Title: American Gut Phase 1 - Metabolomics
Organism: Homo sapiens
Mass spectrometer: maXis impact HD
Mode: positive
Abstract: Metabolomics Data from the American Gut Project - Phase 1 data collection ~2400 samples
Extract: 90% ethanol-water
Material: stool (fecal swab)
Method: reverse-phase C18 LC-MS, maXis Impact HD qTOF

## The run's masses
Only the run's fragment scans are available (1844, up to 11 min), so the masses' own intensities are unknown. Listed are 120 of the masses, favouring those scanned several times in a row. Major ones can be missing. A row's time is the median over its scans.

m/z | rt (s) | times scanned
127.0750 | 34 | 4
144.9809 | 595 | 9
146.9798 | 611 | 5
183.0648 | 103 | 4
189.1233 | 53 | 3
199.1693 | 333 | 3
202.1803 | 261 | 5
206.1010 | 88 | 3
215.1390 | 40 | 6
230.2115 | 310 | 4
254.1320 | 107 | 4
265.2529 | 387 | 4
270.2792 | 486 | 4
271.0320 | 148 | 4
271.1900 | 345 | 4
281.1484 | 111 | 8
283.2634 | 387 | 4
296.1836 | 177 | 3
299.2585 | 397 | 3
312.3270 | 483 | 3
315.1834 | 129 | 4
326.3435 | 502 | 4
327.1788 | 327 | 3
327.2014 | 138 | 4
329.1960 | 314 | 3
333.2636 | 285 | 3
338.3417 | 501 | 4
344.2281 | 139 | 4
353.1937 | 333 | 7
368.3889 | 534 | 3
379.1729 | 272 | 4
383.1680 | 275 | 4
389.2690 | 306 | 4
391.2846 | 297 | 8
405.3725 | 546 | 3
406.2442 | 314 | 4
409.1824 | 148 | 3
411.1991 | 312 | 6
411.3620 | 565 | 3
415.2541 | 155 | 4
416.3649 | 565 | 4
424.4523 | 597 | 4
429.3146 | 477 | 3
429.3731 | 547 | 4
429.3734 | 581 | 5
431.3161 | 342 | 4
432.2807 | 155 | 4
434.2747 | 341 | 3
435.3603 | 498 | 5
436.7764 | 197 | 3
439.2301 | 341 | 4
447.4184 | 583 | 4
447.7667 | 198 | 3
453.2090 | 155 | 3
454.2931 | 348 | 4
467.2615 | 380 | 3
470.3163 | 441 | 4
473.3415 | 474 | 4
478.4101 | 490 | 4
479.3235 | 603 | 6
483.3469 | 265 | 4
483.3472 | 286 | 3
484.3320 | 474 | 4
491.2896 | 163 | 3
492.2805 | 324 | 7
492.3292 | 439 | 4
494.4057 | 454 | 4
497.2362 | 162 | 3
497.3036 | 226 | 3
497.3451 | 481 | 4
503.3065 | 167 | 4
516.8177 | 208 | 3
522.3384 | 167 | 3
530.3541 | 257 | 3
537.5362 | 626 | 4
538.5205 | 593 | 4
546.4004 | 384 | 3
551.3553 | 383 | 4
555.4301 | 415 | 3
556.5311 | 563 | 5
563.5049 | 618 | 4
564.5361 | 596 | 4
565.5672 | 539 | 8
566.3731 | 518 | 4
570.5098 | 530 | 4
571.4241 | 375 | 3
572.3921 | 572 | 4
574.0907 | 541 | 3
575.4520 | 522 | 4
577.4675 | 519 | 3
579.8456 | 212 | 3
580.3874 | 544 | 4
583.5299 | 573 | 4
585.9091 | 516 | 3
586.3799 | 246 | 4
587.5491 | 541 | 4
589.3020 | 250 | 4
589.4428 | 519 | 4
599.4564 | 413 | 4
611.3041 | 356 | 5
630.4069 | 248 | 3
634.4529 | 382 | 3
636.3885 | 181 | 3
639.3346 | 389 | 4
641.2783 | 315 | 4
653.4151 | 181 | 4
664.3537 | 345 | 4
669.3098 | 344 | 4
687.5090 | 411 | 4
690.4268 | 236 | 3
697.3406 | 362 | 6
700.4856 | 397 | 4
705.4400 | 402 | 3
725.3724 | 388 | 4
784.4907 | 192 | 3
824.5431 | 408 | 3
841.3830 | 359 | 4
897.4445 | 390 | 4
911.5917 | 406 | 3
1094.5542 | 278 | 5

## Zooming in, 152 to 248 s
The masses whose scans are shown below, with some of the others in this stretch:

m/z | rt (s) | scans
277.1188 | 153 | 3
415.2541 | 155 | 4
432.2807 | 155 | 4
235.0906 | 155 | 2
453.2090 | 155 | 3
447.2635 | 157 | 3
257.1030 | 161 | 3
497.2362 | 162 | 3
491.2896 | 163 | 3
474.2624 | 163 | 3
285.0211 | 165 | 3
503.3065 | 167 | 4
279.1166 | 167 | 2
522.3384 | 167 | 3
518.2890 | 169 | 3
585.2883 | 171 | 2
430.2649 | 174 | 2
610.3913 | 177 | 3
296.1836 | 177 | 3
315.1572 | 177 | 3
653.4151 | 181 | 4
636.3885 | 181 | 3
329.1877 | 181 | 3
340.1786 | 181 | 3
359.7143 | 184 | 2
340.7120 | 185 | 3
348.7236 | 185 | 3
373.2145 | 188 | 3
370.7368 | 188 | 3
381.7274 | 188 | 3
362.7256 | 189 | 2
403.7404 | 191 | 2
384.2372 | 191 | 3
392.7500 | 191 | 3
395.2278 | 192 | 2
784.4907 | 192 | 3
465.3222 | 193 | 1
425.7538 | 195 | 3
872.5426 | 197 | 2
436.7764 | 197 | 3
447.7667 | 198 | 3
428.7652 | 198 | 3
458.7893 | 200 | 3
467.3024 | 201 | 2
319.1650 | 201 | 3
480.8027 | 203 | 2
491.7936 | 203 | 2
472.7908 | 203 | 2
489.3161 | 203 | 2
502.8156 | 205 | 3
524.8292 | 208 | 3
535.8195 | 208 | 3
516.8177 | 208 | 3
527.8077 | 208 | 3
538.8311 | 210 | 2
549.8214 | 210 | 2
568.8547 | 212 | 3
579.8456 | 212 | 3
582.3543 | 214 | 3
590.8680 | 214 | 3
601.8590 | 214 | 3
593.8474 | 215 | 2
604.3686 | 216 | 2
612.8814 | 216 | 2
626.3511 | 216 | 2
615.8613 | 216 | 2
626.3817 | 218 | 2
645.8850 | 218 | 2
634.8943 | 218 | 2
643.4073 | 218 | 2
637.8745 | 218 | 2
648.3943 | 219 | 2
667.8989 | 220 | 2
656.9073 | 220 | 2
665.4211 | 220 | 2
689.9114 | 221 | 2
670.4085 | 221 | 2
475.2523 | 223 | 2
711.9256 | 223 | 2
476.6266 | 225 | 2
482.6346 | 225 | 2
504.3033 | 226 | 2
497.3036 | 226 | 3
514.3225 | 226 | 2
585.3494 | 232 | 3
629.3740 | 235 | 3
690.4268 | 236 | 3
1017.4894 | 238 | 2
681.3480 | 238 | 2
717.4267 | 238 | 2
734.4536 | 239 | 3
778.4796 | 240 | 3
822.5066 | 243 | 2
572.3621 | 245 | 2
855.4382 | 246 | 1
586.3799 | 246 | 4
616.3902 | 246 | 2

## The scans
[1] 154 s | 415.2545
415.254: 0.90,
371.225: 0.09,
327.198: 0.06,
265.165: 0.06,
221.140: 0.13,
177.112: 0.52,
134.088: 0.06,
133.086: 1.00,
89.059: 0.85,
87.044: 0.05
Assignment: Putatively Nonaethylene glycol (C18H38O10, [M+H]+): C(O)COCCOCCOCCOCCOCCOCCOCCOCCO. Belongs to Organic oxygen compounds / Organooxygen compounds.
Peak assignments:
  m/z 87.044 C4H7O2+
  m/z 89.059 C4H9O2+ (*CCOCCO)
  m/z 177.112 C8H17O4+ (*CCOCCOCCOCCO)
  m/z 265.165 C12H25O6+ (*CCOCCOCCOCCOCCOCCO)
  m/z 371.225 C16H35O9+ loss of C2H4O
  m/z 415.254 C18H39O10+ (precursor)

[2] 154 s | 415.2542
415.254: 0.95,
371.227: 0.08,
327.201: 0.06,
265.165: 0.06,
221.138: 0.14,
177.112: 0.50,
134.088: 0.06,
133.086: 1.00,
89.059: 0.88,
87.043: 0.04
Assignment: [M+H]+ of Nonaethylene glycol (C18H38O10); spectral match. OCCOCCOCCOCCOCCOCCOCCOCCOCCO. (Organic oxygen compounds > Organooxygen compounds).
Peak assignments:
  m/z 87.043 C4H7O2+
  m/z 89.059 C4H9O2+ (*CCOCCO)
  m/z 177.112 C8H17O4+ (*CCOCCOCCOCCO)
  m/z 221.138 C10H21O5+ (*CCOCCOCCOCCOCCO)
  m/z 265.165 C12H25O6+ (*CCOCCOCCOCCOCCOCCO)
  m/z 327.201 C14H31O8+ (*OCCOCCOCCOCCOCCOCCOCCO)
  m/z 371.227 C16H35O9+ loss of C2H4O
  m/z 415.254 C18H39O10+ (precursor)

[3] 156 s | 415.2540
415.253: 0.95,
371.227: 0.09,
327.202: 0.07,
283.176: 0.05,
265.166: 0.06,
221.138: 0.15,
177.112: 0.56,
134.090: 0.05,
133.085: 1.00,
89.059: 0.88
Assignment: Nonaethylene glycol, C18H38O10, [M+H]+, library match (level 2). SMILES OCCOCCOCCOCCOCCOCCOCCOCCOCCO.
Peak assignments:
  m/z 89.059 C4H9O2+ (*CCOCCO)
  m/z 177.112 C8H17O4+ (*CCOCCOCCOCCO)
  m/z 221.138 C10H21O5+ (*CCOCCOCCOCCOCCO)
  m/z 265.166 C12H25O6+ (*CCOCCOCCOCCOCCOCCO)
  m/z 283.176 C12H27O7+ (*OCCOCCOCCOCCOCCOCCO)
  m/z 327.202 C14H31O8+ (*OCCOCCOCCOCCOCCOCCOCCO)
  m/z 371.227 C16H35O9+ loss of C2H4O
  m/z 415.253 C18H39O10+ (precursor)

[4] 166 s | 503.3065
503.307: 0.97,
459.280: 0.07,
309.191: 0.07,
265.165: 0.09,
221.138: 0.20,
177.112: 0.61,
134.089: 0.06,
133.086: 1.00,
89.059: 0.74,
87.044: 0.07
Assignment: C22H46O12, seen as [M+H]+. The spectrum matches undecaethylene glycol, OCCOCCOCCOCCOCCOCCOCCOCCOCCOCCOCCO (MSI level 2). Compound class: Organooxygen compounds.
Peak assignments:
  m/z 87.044 C4H7O2+
  m/z 89.059 C4H9O2+ (*CCOCCO)
  m/z 177.112 C8H17O4+ (*CCOCCOCCOCCO)
  m/z 221.138 C10H21O5+ (*CCOCCOCCOCCOCCO)
  m/z 265.165 C12H25O6+ (*CCOCCOCCOCCOCCOCCO)
  m/z 459.280 C20H43O11+ loss of C2H4O
  m/z 503.307 C22H47O12+ (precursor)

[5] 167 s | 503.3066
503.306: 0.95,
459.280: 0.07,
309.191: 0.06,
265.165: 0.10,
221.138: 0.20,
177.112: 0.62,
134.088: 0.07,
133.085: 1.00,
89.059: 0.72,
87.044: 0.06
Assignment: Neutral formula C22H46O12 ([M+H]+); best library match undecaethylene glycol, SMILES OCCOCCOCCOCCOCCOCCOCCOCCOCCOCCOCCO. (Organic oxygen compounds / Organooxygen compounds).
Peak assignments:
  m/z 87.044 C4H7O2+
  m/z 89.059 C4H9O2+ (*CCOCCO)
  m/z 177.112 C8H17O4+ (*CCOCCOCCOCCO)
  m/z 221.138 C10H21O5+ (*CCOCCOCCOCCOCCO)
  m/z 265.165 C12H25O6+ (*CCOCCOCCOCCOCCOCCO)
  m/z 459.280 C20H43O11+ loss of C2H4O
  m/z 503.306 C22H47O12+ (precursor)

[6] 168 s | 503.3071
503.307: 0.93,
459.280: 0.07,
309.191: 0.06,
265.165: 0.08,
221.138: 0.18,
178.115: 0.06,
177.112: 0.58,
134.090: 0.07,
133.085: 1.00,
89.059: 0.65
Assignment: [M+H]+ of undecaethylene glycol (C22H46O12); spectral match. OCCOCCOCCOCCOCCOCCOCCOCCOCCOCCOCCO Regioisomers cannot be ruled out by MS2.
Peak assignments:
  m/z 89.059 C4H9O2+ (*CCOCCO)
  m/z 177.112 C8H17O4+ (*CCOCCOCCOCCO)
  m/z 221.138 C10H21O5+ (*CCOCCOCCOCCOCCO)
  m/z 265.165 C12H25O6+ (*CCOCCOCCOCCOCCOCCO)
  m/z 459.280 C20H43O11+ loss of C2H4O
  m/z 503.307 C22H47O12+ (precursor)

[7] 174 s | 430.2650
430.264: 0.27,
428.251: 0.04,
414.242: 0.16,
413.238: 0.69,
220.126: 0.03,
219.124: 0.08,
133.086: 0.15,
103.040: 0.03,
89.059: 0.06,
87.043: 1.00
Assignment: Likely formula C18H36O10 ([M+NH4]+, ion C18H40NO10+).
Ranked candidates for C18H36O10 [M+NH4]+:
  CC(=O)OCCOCCOCCOCCOCCOCCOCCOCCO (in silico) (20%)
  other (80%)
Peak assignments:
  m/z 87.043 C4H7O2+
  m/z 89.059 C4H9O2+
  m/z 413.238 C18H37O10+ loss of NH3
  m/z 430.264 C18H40NO10+ (precursor)

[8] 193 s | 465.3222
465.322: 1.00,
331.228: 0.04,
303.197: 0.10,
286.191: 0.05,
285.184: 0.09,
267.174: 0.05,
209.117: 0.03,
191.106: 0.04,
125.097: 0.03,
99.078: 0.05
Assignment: Composition C27H45O6+; not identified further.

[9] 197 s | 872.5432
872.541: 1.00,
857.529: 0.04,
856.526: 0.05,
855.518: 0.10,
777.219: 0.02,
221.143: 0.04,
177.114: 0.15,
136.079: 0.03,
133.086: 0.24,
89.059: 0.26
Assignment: Composition C38H82NO20+; not identified further.
Peak assignments:
  m/z 89.059 C4H9O2+
  m/z 177.114 C11H15NO+•
  m/z 855.518 C38H79O20+ loss of NH3
  m/z 872.541 C38H82NO20+ (precursor)

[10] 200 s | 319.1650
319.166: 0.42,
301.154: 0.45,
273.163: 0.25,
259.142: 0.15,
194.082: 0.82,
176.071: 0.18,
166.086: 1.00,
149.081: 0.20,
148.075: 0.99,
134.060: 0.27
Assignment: Likely formula C17H22N2O4 ([M+H]+, ion C17H23N2O4+).
Peak assignments:
  m/z 134.060 C8H8NO+ loss of C9H15NO3
  m/z 148.075 C9H10NO+ loss of C8H13NO3
  m/z 166.086 C9H12NO2+ loss of C8H11NO2
  m/z 176.071 C10H10NO2+ loss of C7H13NO2
  m/z 259.142 C15H19N2O2+ loss of C2H4O2
  m/z 301.154 C17H21N2O3+ loss of H2O
  m/z 319.166 C17H23N2O4+ (precursor)

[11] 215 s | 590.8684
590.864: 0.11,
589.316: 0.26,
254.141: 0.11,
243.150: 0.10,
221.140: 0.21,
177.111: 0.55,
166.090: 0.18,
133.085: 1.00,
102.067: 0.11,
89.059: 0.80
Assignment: Low-mass fragments fit 89.059 C4H9O2+. No confident formula. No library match.

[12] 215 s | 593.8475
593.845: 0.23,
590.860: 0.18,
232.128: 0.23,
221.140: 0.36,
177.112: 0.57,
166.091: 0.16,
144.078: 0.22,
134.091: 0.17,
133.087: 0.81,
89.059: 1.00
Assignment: Low-mass fragments fit 89.059 C4H9O2+. No confident formula. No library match.

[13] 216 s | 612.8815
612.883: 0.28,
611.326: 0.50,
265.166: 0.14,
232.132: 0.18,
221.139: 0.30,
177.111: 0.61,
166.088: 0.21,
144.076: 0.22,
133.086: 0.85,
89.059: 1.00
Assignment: Low-mass fragments fit 144.076 C5H10N3O2+, 89.059 C4H9O2+. No confident formula. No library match.

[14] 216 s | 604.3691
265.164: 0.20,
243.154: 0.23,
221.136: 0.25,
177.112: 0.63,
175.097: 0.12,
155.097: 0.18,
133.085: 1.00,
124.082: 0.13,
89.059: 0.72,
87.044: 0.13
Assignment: Ion formula probably C30H54NO11+. This scan alone may not settle the call.
Peak assignments:
  m/z 87.044 C4H7O2+
  m/z 89.059 C4H9O2+
  m/z 175.097 C8H15O4+
  m/z 177.112 C8H17O4+
  m/z 265.164 C12H25O6+

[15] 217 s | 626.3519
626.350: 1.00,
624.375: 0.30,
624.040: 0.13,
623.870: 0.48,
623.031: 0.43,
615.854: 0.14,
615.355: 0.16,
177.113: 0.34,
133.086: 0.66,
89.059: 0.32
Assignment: Ion formula probably C30H53NNaO11+. This ion alone may not settle the call.

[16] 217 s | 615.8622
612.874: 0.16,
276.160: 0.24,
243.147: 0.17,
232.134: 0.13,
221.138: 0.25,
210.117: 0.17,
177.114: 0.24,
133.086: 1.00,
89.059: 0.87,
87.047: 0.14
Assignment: Low-mass fragments fit 89.059 C4H9O2+. No confident formula. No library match.

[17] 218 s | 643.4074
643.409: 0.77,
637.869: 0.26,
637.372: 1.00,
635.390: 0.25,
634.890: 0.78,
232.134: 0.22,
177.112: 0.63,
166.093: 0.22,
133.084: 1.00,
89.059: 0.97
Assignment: Low-mass fragments fit 89.059 C4H9O2+. No confident formula. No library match.

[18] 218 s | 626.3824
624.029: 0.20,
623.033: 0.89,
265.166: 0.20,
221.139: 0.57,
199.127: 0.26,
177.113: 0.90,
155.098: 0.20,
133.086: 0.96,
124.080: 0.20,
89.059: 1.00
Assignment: Low-mass fragments fit 89.059 C4H9O2+. No confident formula. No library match.

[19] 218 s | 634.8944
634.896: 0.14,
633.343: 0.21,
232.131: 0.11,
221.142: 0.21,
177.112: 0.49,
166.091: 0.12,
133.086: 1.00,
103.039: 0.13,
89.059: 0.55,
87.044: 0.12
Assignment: Low-mass fragments fit 103.039 C4H7O3+, 89.059 C4H9O2+, 87.044 C4H7O2+. No confident formula. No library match.

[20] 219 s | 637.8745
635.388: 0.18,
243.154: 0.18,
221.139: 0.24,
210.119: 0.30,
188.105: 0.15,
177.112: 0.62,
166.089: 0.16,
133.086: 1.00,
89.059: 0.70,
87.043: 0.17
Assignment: Low-mass fragments fit 89.059 C4H9O2+, 87.043 C4H7O2+. No confident formula. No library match.

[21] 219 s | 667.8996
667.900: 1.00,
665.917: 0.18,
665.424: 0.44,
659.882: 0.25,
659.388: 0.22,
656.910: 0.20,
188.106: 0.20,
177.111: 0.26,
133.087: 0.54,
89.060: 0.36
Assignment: Low-mass fragments fit 89.060 C4H9O2+. No confident formula. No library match.

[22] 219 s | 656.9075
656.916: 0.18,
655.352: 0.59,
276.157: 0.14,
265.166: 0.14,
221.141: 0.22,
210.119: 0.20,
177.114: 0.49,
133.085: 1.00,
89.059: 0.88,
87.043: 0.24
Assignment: Low-mass fragments fit 89.059 C4H9O2+. No confident formula. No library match.

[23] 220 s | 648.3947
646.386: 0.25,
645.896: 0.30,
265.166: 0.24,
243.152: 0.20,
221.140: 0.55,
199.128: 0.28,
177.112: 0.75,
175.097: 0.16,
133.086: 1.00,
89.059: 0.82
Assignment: Ion formula probably C32H58NO12+. This scan alone may not settle the call.
Peak assignments:
  m/z 89.059 C4H9O2+
  m/z 177.112 C8H17O4+
  m/z 221.140 C13H19NO2+•
  m/z 265.166 C15H23NO3+•

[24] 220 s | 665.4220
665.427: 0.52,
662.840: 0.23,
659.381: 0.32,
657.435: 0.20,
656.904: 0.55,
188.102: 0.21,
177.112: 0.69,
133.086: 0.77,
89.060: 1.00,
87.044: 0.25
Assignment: Ion formula probably C32H66KO11+. This scan alone may not settle the call.
Ranked candidates for C32H66O11 [M+K]+:
  CCCCCCCCCCCCOCCOCCOCCOCCOCCOCCOCCOCCOCCOCCO (24%)
  other (76%)
Peak assignments:
  m/z 87.044 C4H7O2+
  m/z 89.060 C4H9O2+
  m/z 177.112 C8H17O4+
  m/z 665.427 C32H66KO11+ (precursor)

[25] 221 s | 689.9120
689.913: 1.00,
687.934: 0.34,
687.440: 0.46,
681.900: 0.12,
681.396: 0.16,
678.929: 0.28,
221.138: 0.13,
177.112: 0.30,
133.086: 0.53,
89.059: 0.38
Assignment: Low-mass fragments fit 89.059 C4H9O2+. No confident formula. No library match.

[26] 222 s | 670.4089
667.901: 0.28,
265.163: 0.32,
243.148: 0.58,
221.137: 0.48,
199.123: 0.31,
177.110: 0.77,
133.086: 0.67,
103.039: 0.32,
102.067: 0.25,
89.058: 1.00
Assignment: Low-mass fragments fit 103.039 C4H7O3+. No confident formula. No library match.

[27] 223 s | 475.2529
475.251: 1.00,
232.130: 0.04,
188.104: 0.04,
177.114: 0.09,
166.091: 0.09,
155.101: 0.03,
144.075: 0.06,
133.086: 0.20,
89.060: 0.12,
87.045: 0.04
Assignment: Ion formula probably C21H40NaO10+. This ion alone may not settle the call.
Peak assignments:
  m/z 87.045 C4H7O2+
  m/z 89.060 C4H9O2+
  m/z 475.251 C21H40NaO10+ (precursor)

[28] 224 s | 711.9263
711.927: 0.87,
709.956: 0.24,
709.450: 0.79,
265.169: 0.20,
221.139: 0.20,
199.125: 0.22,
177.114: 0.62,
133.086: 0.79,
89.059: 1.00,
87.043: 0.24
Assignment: Low-mass fragments fit 89.059 C4H9O2+. No confident formula. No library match.

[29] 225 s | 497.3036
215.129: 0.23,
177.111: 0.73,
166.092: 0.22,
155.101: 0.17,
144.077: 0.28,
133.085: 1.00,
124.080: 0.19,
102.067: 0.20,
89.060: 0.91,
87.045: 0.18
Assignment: Low-mass fragments fit 89.060 C4H9O2+, 87.045 C4H7O2+. No confident formula. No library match.

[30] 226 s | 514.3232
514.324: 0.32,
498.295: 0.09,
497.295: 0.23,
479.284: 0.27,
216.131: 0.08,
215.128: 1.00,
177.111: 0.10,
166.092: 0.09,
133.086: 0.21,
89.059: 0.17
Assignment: Likely formula C23H44O11 ([M+NH4]+, ion C23H48NO11+).
Ranked candidates for C23H44O11 [M+NH4]+:
  O=C(O)CCCCCCCC(=O)OCCOCCOCCOCCOCCOCCOCCO (in silico) (20%)
  other (80%)
Peak assignments:
  m/z 89.059 C4H9O2+
  m/z 177.111 C8H17O4+
  m/z 215.128 C11H19O4+
  m/z 479.284 C23H43O10+ loss of H2O + NH3
  m/z 497.295 C23H45O11+ loss of NH3
  m/z 514.324 C23H48NO11+ (precursor)

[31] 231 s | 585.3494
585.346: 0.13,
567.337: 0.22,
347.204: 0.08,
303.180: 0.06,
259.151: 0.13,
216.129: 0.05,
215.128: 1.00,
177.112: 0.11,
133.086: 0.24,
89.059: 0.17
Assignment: Likely formula C27H52O13 ([M+H]+, ion C27H53O13+).
Ranked candidates for C27H52O13 [M+H]+:
  O=C(O)CCCCCCCC(=O)OCCOCCOCCOCCOCCOCCOCCOCCOCCO (in silico) (17%)
  O=C(CCCCCCCC(=O)OCCOCCOCCOCCOCCO)OCCOCCOCCOCCO (in silico) (4%)
  other (79%)
Peak assignments:
  m/z 89.059 C4H9O2+
  m/z 177.112 C8H17O4+
  m/z 215.128 C11H19O4+
  m/z 303.180 C15H27O6+
  m/z 347.204 C17H31O7+
  m/z 567.337 C27H51O12+ loss of H2O
  m/z 585.346 C27H53O13+ (precursor)

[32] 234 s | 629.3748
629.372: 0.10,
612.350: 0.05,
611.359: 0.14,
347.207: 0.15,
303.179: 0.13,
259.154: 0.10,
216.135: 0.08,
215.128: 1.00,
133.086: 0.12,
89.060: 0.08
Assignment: Likely formula C29H56O14 ([M+H]+, ion C29H57O14+).
Ranked candidates for C29H56O14 [M+H]+:
  O=C(O)CCCCCCCC(=O)OCCOCCOCCOCCOCCOCCOCCOCCOCCOCCO (in silico) (20%)
  other (80%)
Peak assignments:
  m/z 89.060 C4H9O2+
  m/z 215.128 C11H19O4+
  m/z 259.154 C13H23O5+
  m/z 303.179 C15H27O6+
  m/z 347.207 C17H31O7+
  m/z 611.359 C29H55O13+ loss of H2O
  m/z 629.372 C29H57O14+ (precursor)

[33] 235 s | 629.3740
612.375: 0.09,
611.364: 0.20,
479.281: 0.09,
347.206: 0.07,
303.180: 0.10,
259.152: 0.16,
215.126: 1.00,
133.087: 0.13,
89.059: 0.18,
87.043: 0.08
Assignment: Likely formula C29H56O14 ([M+H]+, ion C29H57O14+).
Ranked candidates for C29H56O14 [M+H]+:
  O=C(O)CCCCCCCC(=O)OCCOCCOCCOCCOCCOCCOCCOCCOCCOCCO (in silico) (20%)
  other (80%)
Peak assignments:
  m/z 87.043 C4H7O2+
  m/z 89.059 C4H9O2+
  m/z 215.126 C11H19O4+
  m/z 259.152 C13H23O5+
  m/z 303.180 C15H27O6+
  m/z 347.206 C17H31O7+
  m/z 479.281 C23H43O10+ loss of C6H14O4
  m/z 611.364 C29H55O13+ loss of H2O

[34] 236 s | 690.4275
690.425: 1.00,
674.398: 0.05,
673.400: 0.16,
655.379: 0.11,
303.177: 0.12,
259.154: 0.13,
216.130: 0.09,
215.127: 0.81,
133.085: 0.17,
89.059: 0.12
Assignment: Likely formula C31H60O15 ([M+NH4]+, ion C31H64NO15+).
Ranked candidates for C31H60O15 [M+NH4]+:
  O=C(O)CCCCCCCC(=O)OCCOCCOCCOCCOCCOCCOCCOCCOCCOCCOCCO (in silico) (19%)
  other (81%)
Peak assignments:
  m/z 89.059 C4H9O2+
  m/z 215.127 C11H19O4+
  m/z 259.154 C13H23O5+
  m/z 673.400 C31H61O15+ loss of NH3
  m/z 674.398 C30H60NO15+ loss of CH4
  m/z 690.425 C31H64NO15+ (precursor)

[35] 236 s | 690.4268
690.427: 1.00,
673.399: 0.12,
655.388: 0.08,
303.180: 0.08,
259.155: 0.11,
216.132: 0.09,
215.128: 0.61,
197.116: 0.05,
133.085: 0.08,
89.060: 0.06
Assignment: Likely formula C31H60O15 ([M+NH4]+, ion C31H64NO15+).
Ranked candidates for C31H60O15 [M+NH4]+:
  O=C(O)CCCCCCCC(=O)OCCOCCOCCOCCOCCOCCOCCOCCOCCOCCOCCO (in silico) (19%)
  other (81%)
Peak assignments:
  m/z 89.060 C4H9O2+
  m/z 197.116 C11H17O3+
  m/z 215.128 C11H19O4+
  m/z 259.155 C16H21NO2+•
  m/z 303.180 C15H27O6+
  m/z 655.388 C31H59O14+ loss of H2O + NH3
  m/z 673.399 C31H61O15+ loss of NH3
  m/z 690.427 C31H64NO15+ (precursor)

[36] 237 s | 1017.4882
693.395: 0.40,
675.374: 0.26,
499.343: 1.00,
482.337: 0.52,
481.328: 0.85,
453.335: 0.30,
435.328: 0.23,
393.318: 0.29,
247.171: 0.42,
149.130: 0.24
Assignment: Likely formula C49H76O22 ([M+H]+, ion C49H77O22+).
Ranked candidates for C49H76O22 [M+H]+:
  COC(=O)C1(C)CCC2(C(=O)OC3OC(CO)C(O)C(O)C3O)CCC3(C)C(=CCC4C5(C)CCC(OC6OC(C(=O)O)C(O)C(OC7OC(CO)C(O)C(O)C7O)C6O)C(C)(CO)C5CCC43C)C2C1 (in silico) (7%)
  COC(=O)C1(C)CCC2(C(=O)OC3OC(CO)C(O)C(O)C3O)CCC3(C)C(=CCC4C5(C)CCC(OC6OC(C(=O)O)C(O)C(O)C6OC6OC(CO)C(O)C(O)C6O)C(C)(CO)C5CCC43C)C2C1 (in silico) (6%)
  other (87%)
Peak assignments:
  m/z 435.328 C23H47O7+
  m/z 453.335 C30H45O3+
  m/z 481.328 C31H45O4+
  m/z 482.337 C31H46O4+•
  m/z 499.343 C31H47O5+
  m/z 675.374 C37H55O11+

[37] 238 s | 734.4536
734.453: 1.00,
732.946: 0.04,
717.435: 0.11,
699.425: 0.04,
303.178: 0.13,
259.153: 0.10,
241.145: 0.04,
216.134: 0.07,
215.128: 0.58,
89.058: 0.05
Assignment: Likely formula C33H64O16 ([M+NH4]+, ion C33H68NO16+).
Ranked candidates for C33H64O16 [M+NH4]+:
  O=C(O)CCCCCCCC(=O)OCCOCCOCCOCCOCCOCCOCCOCCOCCOCCOCCOCCO (in silico) (19%)
  other (81%)
Peak assignments:
  m/z 215.128 C11H19O4+
  m/z 259.153 C13H23O5+
  m/z 303.178 C15H27O6+
  m/z 734.453 C33H68NO16+ (precursor)

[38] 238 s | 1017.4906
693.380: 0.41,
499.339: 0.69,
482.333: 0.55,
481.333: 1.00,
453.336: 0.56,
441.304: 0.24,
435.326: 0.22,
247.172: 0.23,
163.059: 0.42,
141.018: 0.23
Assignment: Composition C49H77O22+; not identified further.
Peak assignments:
  m/z 141.018 C6H5O4+
  m/z 435.326 C30H43O2+
  m/z 441.304 C21H45O9+
  m/z 453.336 C30H45O3+
  m/z 481.333 C31H45O4+
  m/z 499.339 C31H47O5+
  m/z 693.380 C37H57O12+

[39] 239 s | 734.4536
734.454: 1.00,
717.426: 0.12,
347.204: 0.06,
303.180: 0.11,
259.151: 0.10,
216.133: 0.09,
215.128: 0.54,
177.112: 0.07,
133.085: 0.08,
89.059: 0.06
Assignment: Likely formula C33H64O16 ([M+NH4]+, ion C33H68NO16+).
Ranked candidates for C33H64O16 [M+NH4]+:
  O=C(O)CCCCCCCC(=O)OCCOCCOCCOCCOCCOCCOCCOCCOCCOCCOCCOCCO (in silico) (19%)
  other (81%)
Peak assignments:
  m/z 89.059 C4H9O2+
  m/z 177.112 C8H17O4+
  m/z 215.128 C11H19O4+
  m/z 303.180 C15H27O6+
  m/z 347.204 C17H31O7+
  m/z 717.426 C33H65O16+ loss of NH3
  m/z 734.454 C33H68NO16+ (precursor)

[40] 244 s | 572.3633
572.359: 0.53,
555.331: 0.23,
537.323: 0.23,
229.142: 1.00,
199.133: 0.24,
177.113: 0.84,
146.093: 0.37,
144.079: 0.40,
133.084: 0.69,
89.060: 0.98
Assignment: Composition C26H54NO12+; not identified further.
Peak assignments:
  m/z 89.060 C4H9O2+
  m/z 177.113 C8H17O4+
  m/z 199.133 C11H19O3+
  m/z 229.142 C12H21O4+
  m/z 537.323 C26H49O11+ loss of H2O + NH3
  m/z 572.359 C26H54NO12+ (precursor)

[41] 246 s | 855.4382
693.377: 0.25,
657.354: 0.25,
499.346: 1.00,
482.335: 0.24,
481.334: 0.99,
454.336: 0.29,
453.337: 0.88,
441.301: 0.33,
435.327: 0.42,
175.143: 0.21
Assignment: Ion formula probably C43H67O17+.
Peak assignments:
  m/z 435.327 C30H43O2+
  m/z 441.301 C28H41O4+
  m/z 453.337 C30H45O3+
  m/z 481.334 C24H49O9+
  m/z 499.346 C24H51O10+

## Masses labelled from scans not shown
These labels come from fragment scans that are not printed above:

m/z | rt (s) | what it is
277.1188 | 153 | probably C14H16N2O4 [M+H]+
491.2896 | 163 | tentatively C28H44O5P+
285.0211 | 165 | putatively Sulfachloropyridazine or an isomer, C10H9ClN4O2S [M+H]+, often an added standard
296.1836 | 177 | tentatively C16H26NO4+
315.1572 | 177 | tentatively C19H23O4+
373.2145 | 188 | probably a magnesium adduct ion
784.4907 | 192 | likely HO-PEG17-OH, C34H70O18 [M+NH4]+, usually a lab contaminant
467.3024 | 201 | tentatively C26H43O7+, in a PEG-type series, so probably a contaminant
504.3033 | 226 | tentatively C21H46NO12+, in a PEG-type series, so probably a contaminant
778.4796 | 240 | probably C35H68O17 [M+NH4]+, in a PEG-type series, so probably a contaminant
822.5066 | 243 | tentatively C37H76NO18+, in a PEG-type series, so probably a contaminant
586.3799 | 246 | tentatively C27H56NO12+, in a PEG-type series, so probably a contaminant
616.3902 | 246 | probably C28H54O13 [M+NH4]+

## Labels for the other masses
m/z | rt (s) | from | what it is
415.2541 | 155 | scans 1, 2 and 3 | putatively Nonaethylene glycol, C18H38O10 [M+H]+, usually a lab contaminant
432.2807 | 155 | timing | probably [M+NH4]+ of the molecule that gives 415.2541 (putatively Nonaethylene glycol), usually a lab contaminant
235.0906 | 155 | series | likely an ethoxylated polymer, in a series 44.026 Da apart in neutral mass
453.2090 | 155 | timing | probably [M+K]+ of the molecule that gives 415.2541 (putatively Nonaethylene glycol), usually a lab contaminant
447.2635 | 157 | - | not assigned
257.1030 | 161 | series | likely an ethoxylated polymer, in a series 44.026 Da apart in neutral mass
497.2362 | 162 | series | likely an ethoxylated polymer, in a series 44.026 Da apart in neutral mass
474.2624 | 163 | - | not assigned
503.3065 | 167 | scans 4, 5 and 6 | putatively undecaethylene glycol, C22H46O12 [M+H]+, usually a lab contaminant
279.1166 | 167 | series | likely an ethoxylated polymer, in a series 44.026 Da apart in neutral mass
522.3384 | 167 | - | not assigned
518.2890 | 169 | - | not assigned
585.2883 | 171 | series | likely an ethoxylated polymer, in a series 44.026 Da apart in neutral mass
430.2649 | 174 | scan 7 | probably C18H36O10 [M+NH4]+
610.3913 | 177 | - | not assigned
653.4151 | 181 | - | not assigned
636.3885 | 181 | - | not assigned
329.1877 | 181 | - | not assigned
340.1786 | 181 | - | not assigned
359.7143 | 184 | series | likely an ethoxylated polymer, in a series 44.026 Da apart in neutral mass
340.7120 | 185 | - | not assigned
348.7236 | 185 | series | likely an ethoxylated polymer, in a series 44.026 Da apart in neutral mass
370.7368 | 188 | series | likely an ethoxylated polymer, in a series 44.026 Da apart in neutral mass
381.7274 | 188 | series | likely an ethoxylated polymer, in a series 44.026 Da apart in neutral mass
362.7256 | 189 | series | likely an ethoxylated polymer, in a series 44.026 Da apart in neutral mass
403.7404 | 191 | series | likely an ethoxylated polymer, in a series 44.026 Da apart in neutral mass
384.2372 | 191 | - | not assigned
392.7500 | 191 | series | likely an ethoxylated polymer, in a series 44.026 Da apart in neutral mass
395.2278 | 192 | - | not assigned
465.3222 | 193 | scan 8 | probably C27H45O6+
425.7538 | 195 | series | likely an ethoxylated polymer, in a series 44.026 Da apart in neutral mass
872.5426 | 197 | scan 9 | C38H82NO20+
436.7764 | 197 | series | likely an ethoxylated polymer, in a series 44.026 Da apart in neutral mass
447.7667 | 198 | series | likely an ethoxylated polymer, in a series 44.026 Da apart in neutral mass
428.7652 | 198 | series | likely an ethoxylated polymer, in a series 44.026 Da apart in neutral mass
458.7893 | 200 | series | likely an ethoxylated polymer, in a series 44.026 Da apart in neutral mass
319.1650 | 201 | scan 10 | probably C17H22N2O4 [M+H]+
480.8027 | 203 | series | likely an ethoxylated polymer, in a series 44.026 Da apart in neutral mass
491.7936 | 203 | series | likely an ethoxylated polymer, in a series 44.026 Da apart in neutral mass
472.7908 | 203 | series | likely an ethoxylated polymer, in a series 44.026 Da apart in neutral mass
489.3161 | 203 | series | likely an ethoxylated polymer, in a series 44.026 Da apart in neutral mass
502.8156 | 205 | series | likely an ethoxylated polymer, in a series 44.026 Da apart in neutral mass
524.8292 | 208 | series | likely an ethoxylated polymer, in a series 44.026 Da apart in neutral mass
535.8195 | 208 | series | likely an ethoxylated polymer, in a series 44.026 Da apart in neutral mass
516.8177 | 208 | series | likely an ethoxylated polymer, in a series 44.026 Da apart in neutral mass
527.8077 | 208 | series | likely an ethoxylated polymer, in a series 44.026 Da apart in neutral mass
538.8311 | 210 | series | likely an ethoxylated polymer, in a series 44.026 Da apart in neutral mass
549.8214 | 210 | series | likely an ethoxylated polymer, in a series 44.026 Da apart in neutral mass
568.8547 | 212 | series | likely an ethoxylated polymer, in a series 44.026 Da apart in neutral mass
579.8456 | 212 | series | likely an ethoxylated polymer, in a series 44.026 Da apart in neutral mass
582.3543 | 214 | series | likely an ethoxylated polymer, in a series 44.026 Da apart in neutral mass
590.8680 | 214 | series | likely an ethoxylated polymer, in a series 44.026 Da apart in neutral mass
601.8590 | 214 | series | likely an ethoxylated polymer, in a series 44.026 Da apart in neutral mass
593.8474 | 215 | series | likely an ethoxylated polymer, in a series 44.026 Da apart in neutral mass
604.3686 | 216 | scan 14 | tentatively C30H54NO11+, in a PEG-type series, so probably a contaminant
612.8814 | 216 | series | likely an ethoxylated polymer, in a series 44.026 Da apart in neutral mass
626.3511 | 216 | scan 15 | tentatively C30H53NNaO11+
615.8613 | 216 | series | likely an ethoxylated polymer, in a series 44.026 Da apart in neutral mass
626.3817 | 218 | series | likely an ethoxylated polymer, in a series 44.026 Da apart in neutral mass
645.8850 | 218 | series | likely an ethoxylated polymer, in a series 44.026 Da apart in neutral mass
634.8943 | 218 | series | likely an ethoxylated polymer, in a series 44.026 Da apart in neutral mass
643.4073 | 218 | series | likely an ethoxylated polymer, in a series 44.026 Da apart in neutral mass
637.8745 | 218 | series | likely an ethoxylated polymer, in a series 44.026 Da apart in neutral mass
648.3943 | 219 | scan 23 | tentatively C32H58NO12+, in a PEG-type series, so probably a contaminant
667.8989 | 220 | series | likely an ethoxylated polymer, in a series 44.026 Da apart in neutral mass
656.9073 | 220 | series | likely an ethoxylated polymer, in a series 44.026 Da apart in neutral mass
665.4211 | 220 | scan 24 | tentatively C32H66KO11+, in a PEG-type series, so probably a contaminant
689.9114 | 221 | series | likely an ethoxylated polymer, in a series 44.026 Da apart in neutral mass
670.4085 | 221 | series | likely an ethoxylated polymer, in a series 44.026 Da apart in neutral mass
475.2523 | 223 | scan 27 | tentatively C21H40NaO10+
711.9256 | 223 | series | likely an ethoxylated polymer, in a series 44.026 Da apart in neutral mass
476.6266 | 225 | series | likely an ethoxylated polymer, in a series 44.026 Da apart in neutral mass
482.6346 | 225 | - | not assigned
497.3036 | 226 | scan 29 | not assigned
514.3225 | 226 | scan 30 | probably C23H44O11 [M+NH4]+
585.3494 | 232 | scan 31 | probably C27H52O13 [M+H]+, in a PEG-type series, so probably a contaminant
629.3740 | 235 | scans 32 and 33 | probably C29H56O14 [M+H]+, in a PEG-type series, so probably a contaminant
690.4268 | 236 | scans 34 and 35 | probably C31H60O15 [M+NH4]+, in a PEG-type series, so probably a contaminant
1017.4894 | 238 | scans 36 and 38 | probably C49H76O22 [M+H]+
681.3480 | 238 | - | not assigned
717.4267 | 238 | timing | probably [M+H]+ of the molecule that gives 734.4536 (C33H64O16), in a PEG-type series, so probably a contaminant
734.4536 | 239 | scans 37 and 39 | probably C33H64O16 [M+NH4]+, in a PEG-type series, so probably a contaminant
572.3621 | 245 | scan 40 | C26H54NO12+
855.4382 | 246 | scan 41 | tentatively C43H67O17+

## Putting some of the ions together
- At 155 s, 3 masses probably come from one molecule, putatively Nonaethylene glycol (C18H38O10), usually a lab contaminant: 415.2541 [M+H]+, 432.2807 [M+NH4]+ and 453.2090 [M+K]+.
- At 239 s, 2 masses probably come from one molecule, C33H64O16, in a PEG-type series, so probably a contaminant: 734.4536 [M+NH4]+ and 717.4267 [M+H]+.